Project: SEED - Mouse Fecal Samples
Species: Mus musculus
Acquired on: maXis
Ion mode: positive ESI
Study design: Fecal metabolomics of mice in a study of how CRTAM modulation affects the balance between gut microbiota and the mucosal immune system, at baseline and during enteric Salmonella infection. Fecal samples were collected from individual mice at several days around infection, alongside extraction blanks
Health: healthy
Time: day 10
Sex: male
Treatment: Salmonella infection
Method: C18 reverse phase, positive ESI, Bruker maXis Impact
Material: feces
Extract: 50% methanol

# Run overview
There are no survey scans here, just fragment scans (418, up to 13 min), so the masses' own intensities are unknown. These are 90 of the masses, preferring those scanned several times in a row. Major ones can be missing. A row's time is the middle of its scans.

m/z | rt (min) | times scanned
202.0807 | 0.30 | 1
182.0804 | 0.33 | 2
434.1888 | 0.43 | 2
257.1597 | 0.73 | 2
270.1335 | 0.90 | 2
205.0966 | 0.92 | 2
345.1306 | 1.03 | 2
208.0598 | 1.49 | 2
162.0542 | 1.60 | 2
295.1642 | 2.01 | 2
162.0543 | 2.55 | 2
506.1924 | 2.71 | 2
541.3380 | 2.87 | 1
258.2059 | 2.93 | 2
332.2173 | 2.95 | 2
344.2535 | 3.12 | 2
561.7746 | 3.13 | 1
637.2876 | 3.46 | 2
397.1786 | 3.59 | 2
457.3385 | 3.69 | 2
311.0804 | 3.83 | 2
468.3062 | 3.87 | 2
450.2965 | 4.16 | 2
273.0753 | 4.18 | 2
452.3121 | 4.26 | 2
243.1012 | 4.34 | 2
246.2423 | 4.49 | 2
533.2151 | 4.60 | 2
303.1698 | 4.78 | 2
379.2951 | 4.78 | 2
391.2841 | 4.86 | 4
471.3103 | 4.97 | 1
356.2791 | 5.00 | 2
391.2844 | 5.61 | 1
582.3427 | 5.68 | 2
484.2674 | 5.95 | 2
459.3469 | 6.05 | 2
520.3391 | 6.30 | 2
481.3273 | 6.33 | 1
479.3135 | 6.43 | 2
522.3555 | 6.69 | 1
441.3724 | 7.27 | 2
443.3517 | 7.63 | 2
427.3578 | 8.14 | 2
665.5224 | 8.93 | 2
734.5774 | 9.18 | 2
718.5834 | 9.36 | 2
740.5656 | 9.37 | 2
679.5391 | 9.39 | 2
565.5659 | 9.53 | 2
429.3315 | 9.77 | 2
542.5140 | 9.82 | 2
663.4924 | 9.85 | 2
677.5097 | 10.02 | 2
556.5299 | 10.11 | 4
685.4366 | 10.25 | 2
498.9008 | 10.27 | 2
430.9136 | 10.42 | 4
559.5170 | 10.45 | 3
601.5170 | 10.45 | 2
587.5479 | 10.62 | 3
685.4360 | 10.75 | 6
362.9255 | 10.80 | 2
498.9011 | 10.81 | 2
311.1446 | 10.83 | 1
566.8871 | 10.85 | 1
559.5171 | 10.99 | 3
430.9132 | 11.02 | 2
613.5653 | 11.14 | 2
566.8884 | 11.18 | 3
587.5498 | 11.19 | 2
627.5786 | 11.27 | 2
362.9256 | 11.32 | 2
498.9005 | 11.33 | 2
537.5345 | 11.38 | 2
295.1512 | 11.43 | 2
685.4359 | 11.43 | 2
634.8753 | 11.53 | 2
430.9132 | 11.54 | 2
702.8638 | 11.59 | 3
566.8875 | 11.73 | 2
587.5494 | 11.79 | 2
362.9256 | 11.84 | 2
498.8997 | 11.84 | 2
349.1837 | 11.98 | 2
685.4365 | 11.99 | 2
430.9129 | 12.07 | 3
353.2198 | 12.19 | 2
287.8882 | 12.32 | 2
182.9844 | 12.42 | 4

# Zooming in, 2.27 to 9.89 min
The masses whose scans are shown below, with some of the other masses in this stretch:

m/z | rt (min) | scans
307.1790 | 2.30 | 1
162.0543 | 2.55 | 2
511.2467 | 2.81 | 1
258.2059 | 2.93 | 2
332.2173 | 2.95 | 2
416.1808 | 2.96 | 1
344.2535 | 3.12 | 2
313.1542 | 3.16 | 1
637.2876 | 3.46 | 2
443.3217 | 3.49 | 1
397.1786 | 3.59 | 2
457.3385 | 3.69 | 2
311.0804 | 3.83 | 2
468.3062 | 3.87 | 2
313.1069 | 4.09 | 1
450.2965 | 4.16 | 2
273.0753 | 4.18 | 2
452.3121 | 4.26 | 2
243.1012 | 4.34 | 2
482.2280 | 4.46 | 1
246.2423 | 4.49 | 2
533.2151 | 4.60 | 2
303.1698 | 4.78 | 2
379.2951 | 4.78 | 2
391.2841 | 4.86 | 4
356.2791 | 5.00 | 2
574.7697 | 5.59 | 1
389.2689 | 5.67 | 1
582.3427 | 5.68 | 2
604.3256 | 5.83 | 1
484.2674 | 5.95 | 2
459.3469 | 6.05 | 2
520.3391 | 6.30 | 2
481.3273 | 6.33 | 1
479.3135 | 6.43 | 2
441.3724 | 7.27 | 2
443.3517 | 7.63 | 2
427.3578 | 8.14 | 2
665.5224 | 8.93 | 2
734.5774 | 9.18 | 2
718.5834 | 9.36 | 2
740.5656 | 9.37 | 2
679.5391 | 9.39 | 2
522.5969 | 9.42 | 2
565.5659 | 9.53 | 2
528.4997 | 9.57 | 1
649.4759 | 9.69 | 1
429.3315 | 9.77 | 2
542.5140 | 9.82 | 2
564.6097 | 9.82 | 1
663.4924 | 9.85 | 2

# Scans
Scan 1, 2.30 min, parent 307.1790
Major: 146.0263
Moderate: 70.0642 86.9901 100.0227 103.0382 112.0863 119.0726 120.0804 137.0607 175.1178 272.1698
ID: Low-mass fragments fit 120.0804 C8H10N+, 103.0382 C4H7O3+, 70.0642 C4H8N+. No formula scored well. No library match.

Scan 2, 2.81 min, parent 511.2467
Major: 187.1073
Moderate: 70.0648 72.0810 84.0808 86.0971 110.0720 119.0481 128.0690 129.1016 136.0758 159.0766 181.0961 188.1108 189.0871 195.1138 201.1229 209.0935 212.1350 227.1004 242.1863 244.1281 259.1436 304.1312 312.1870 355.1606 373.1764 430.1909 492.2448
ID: Low-mass fragments fit 136.0758 C8H10NO+, 84.0808 C5H10N+, 72.0810 C4H10N+, 70.0648 C4H8N+. No formula scored well. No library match.

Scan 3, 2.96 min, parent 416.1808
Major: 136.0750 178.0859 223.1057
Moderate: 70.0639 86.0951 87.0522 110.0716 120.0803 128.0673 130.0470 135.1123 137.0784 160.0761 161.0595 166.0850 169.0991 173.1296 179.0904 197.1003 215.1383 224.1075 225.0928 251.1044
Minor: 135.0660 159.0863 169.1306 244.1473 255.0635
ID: [M+H]+ of C21H25N3O6; probably Ser-Tyr-Phe, NC(CO)C(=O)NC(Cc1ccc(O)cc1)C(=O)NC(Cc1ccccc1)C(=O)O or a near isomer.
Fragment ions:
- 70.0639: C4H8N+
- 86.0951: C5H12N+
- 110.0716: C5H8N3+
- 120.0803: C8H10N+
- 135.1123: C5H15N2O2+
- 136.0750: C8H10NO+
- 161.0595: C10H9O2+
- 166.0850: C9H12NO2+
- 178.0859: C10H12NO2+
- 197.1003: C7H17O6+
- 215.1383: C10H19N2O3+
- 223.1057: C11H15N2O3+
- 251.1044: C17H15O2+
- 255.0635: C15H11O4+

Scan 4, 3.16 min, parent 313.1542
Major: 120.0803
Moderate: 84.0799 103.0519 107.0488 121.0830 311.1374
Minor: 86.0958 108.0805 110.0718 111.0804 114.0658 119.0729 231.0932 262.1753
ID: [M+H]+ of C18H20N2O3; probably Phe-Phe, NC(Cc1ccccc1)C(=O)NC(Cc1ccccc1)C(=O)O or a near isomer.
Fragment ions:
- 84.0799: C5H10N+
- 86.0958: C5H12N+
- 107.0488: C7H7O+
- 111.0804: C7H11O+
- 120.0803: C8H10N+

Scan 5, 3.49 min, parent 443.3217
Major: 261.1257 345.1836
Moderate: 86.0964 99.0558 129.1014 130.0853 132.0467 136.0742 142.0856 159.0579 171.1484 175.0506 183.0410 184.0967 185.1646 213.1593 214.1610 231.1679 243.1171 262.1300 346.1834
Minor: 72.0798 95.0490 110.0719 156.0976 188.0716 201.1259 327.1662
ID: Low-mass fragments fit 142.0856 C7H12NO2+, 86.0964 C5H12N+. No formula scored well. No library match.

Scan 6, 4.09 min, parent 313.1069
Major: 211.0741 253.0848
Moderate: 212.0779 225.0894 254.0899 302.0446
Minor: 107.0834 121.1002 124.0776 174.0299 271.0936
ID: Tentative composition C18H17O5+.
Fragment ions:
- 211.0741: C14H11O2+
- 225.0894: C15H13O2+ loss of C3H4O3
- 253.0848: C16H13O3+ loss of C2H4O2
- 271.0936: C16H15O4+ loss of C2H2O
Ranked candidates for C18H16O5 [M+H]+:
- Combretastatin D-1, O=C1CCc2ccc(O)c(c2)Oc2ccc(cc2)C2OC2CO1 0.26
- O=C1CCc2ccc(O)c(c2)Oc2cccc(c2)C2OC2CO1 0.04
- not listed 0.70

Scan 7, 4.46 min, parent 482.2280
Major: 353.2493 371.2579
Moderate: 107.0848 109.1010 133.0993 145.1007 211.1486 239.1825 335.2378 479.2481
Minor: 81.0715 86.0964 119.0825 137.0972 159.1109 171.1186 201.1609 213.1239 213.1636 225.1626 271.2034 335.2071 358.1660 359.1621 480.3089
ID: Low-mass fragments fit 145.1007 C11H13+, 109.1010 C8H13+, 107.0848 C8H11+. No formula scored well. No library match.

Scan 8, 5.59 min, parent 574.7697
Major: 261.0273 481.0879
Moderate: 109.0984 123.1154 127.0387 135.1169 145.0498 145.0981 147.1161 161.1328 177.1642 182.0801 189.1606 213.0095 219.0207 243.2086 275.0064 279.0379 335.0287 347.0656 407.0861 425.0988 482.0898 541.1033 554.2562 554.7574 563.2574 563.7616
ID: Low-mass fragments fit 147.1161 C11H15+, 135.1169 C10H15+, 127.0387 C6H7O3+, 123.1154 C9H15+. No formula scored well. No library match.

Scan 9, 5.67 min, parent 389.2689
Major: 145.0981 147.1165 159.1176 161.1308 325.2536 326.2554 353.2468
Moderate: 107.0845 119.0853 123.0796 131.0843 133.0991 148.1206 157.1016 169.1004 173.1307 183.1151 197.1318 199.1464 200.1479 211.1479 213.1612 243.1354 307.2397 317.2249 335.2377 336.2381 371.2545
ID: Tentatively 3,12-Diketocholanic acid, CC(CCC(=O)O)C1CCC2C3CCC4CC(=O)CCC4(C)C3CC(=O)C12C (C24H36O4, [M+H]+).
Fragment ions:
- 107.0845: C8H11+
- 119.0853: C9H11+
- 123.0796: C8H11O+
- 131.0843: C10H11+
- 147.1165: C11H15+
- 161.1308: C12H17+
- 169.1004: C13H13+
- 173.1307: C13H17+
- 183.1151: C14H15+
- 197.1318: C15H17+
- 199.1464: C15H19+
- 211.1479: C16H19+
- 243.1354: C16H19O2+
- 307.2397: C23H31+
- 317.2249: C24H29+
- 353.2468: C24H33O2+ loss of 2 H2O
- 371.2545: C24H35O3+ loss of H2O
Ranked candidates for C24H36O4 [M+H]+:
- 3,12-Diketocholanic acid, CC(CCC(=O)O)C1CCC2C3CCC4CC(=O)CCC4(C)C3CC(=O)C12C 0.67
- 7,12-Dioxo-5beta-cholan-24-oic acid, CC(CCC(=O)O)C1CCC2C3C(=O)CC4CCCCC4(C)C3CC(=O)C12C 0.03
- not listed 0.30

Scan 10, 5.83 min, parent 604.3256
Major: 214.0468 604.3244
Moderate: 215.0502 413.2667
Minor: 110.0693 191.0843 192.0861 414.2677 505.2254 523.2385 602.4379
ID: Tentative composition C34H47NNaO7+.
Fragment ions:
- 214.0468: C10H9NNaO3+
- 413.2667: C26H37O4+
- 604.3244: precursor
Ranked candidates for C34H47NO7 [M+Na]+:
- CC(CCC(=O)O)C1CCC2C3C(O)CC4CC(OC(=O)CC5C(=O)Nc6ccccc65)CCC4(C)C3CC(O)C12C (in silico) 0.23
- not listed 0.77

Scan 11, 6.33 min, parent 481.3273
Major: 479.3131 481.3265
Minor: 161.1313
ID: Ion formula C29H46NaO4+; adduct and structure open. Another ion of the same compound would help confirm this.

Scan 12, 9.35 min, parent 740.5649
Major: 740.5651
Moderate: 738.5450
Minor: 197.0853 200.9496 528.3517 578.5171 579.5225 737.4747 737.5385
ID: Ion formula C40H79NNaO9+; adduct and structure open. Another ion of the same compound would help confirm this.

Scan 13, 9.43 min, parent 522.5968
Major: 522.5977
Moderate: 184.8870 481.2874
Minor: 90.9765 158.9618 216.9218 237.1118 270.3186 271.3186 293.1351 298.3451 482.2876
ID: Tentative composition C36H76N+.

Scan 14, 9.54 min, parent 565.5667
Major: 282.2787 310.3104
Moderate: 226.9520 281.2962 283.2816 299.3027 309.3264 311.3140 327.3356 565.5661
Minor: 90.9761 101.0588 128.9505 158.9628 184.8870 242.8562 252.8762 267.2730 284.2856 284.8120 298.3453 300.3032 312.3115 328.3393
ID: Tentative composition C36H73N2O2+. The call may need more than this one scan.
Fragment ions:
- 282.2787: C18H36NO+
- 299.3027: C18H39N2O+
- 309.3264: C20H41N2+
- 310.3104: C20H40NO+
- 327.3356: C20H43N2O+
- 565.5661: precursor
Ranked candidates for C36H72N2O2 [M+H]+:
- N-[2-(hexadecanoylamino)ethyl]octadecanamide, CCCCCCCCCCCCCCCCCC(=O)NCCNC(=O)CCCCCCCCCCCCCCC 0.11
- CCCCCCCCCCCCCCCC(=O)NCCN(CC)C(=O)CCCCCCCCCCCCCCC (in silico) 0.05
- not listed 0.84

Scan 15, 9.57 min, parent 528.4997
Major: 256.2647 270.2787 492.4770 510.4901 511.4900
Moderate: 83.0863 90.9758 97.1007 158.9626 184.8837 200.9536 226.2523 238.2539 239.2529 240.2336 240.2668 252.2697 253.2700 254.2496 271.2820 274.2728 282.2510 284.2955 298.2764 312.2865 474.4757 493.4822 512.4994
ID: Precursor loses 2 H2O to 492.4770. Low-mass fragments fit 97.1007 C7H13+. No formula scored well. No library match.

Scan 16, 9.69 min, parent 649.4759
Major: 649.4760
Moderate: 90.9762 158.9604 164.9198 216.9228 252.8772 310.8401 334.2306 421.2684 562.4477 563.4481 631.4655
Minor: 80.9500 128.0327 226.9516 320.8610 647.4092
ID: Ion formula C35H66N2NaO7+; adduct and structure open. A better scan would help confirm this.

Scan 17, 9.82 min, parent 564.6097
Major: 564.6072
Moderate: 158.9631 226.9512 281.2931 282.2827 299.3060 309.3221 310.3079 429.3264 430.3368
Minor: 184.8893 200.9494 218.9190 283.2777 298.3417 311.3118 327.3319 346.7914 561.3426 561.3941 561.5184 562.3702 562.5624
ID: Tentative composition C38H78NO+.

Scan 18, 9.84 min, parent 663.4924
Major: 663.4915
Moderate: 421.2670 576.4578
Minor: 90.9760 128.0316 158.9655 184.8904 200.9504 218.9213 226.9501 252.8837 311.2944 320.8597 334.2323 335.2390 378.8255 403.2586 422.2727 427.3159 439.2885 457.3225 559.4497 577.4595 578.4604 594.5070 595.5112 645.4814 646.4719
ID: [M+Na]+ of C36H68N2O7; a weak lead is Topostin D (D640), CCCCCCCCCCCCCC(CC(=O)NCC(=O)NC(CO)C(=O)O)OC(=O)CCCCCCCCCCCC(C)C or something close to it.
Fragment ions:
- 128.0316: C3H7NNaO3+
- 311.2944: C20H39O2+
- 334.2323: C18H33NNaO3+
- 335.2390: C17H35O6+
- 421.2670: C21H38N2NaO5+
- 594.5070: C36H68NO5+ loss of NNaO2
- 645.4814: C36H66N2NaO6+ loss of H2O
- 663.4915: precursor

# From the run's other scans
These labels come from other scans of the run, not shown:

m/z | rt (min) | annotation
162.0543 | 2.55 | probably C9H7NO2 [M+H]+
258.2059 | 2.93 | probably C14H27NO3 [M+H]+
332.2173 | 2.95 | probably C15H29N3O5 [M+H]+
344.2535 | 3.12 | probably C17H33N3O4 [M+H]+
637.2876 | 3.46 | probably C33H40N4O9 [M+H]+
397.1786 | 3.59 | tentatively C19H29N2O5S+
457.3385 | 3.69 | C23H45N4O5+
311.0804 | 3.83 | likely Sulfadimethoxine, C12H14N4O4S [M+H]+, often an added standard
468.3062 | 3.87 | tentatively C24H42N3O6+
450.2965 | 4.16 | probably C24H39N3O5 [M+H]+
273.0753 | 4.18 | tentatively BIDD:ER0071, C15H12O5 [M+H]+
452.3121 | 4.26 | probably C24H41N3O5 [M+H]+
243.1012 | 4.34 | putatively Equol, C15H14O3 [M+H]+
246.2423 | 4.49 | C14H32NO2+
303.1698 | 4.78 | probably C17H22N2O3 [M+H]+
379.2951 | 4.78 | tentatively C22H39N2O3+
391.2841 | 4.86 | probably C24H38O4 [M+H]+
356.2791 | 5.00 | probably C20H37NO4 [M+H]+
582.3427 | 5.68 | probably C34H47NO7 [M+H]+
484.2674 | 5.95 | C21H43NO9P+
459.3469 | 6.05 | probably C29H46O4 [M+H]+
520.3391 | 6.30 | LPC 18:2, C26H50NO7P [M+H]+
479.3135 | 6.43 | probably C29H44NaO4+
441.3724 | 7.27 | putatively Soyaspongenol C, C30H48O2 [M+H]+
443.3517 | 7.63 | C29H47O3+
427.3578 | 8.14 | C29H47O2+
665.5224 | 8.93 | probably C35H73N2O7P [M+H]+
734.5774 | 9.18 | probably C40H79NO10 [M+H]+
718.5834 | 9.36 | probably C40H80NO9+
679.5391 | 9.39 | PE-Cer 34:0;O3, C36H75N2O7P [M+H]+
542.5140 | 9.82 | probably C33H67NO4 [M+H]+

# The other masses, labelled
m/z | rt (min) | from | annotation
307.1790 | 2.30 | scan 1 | no label
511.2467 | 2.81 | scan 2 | no label
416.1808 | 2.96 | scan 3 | likely Ser-Tyr-Phe or an isomer, C21H25N3O6 [M+H]+
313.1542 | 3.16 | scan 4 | likely Phe-Phe or an isomer, C18H20N2O3 [M+H]+
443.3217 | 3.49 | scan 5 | no label
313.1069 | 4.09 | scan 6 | tentatively C18H17O5+
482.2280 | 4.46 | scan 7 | no label
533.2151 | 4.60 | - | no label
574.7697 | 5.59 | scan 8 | no label
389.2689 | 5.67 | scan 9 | tentatively 3,12-Diketocholanic acid, C24H36O4 [M+H]+
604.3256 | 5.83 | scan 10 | tentatively C34H47NNaO7+
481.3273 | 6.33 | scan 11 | probably C29H46NaO4+
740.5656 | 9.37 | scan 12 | probably C40H79NNaO9+
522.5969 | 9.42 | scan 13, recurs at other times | tentatively C36H76N+ (perhaps background, or a peak's tail)
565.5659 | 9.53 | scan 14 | tentatively C36H73N2O2+
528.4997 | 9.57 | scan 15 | no label
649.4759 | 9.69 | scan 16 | probably C35H66N2NaO7+
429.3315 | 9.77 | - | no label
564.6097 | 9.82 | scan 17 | tentatively C38H78NO+
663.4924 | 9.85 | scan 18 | tentatively Topostin D (D640) or an isomer, C36H68N2O7 [M+Na]+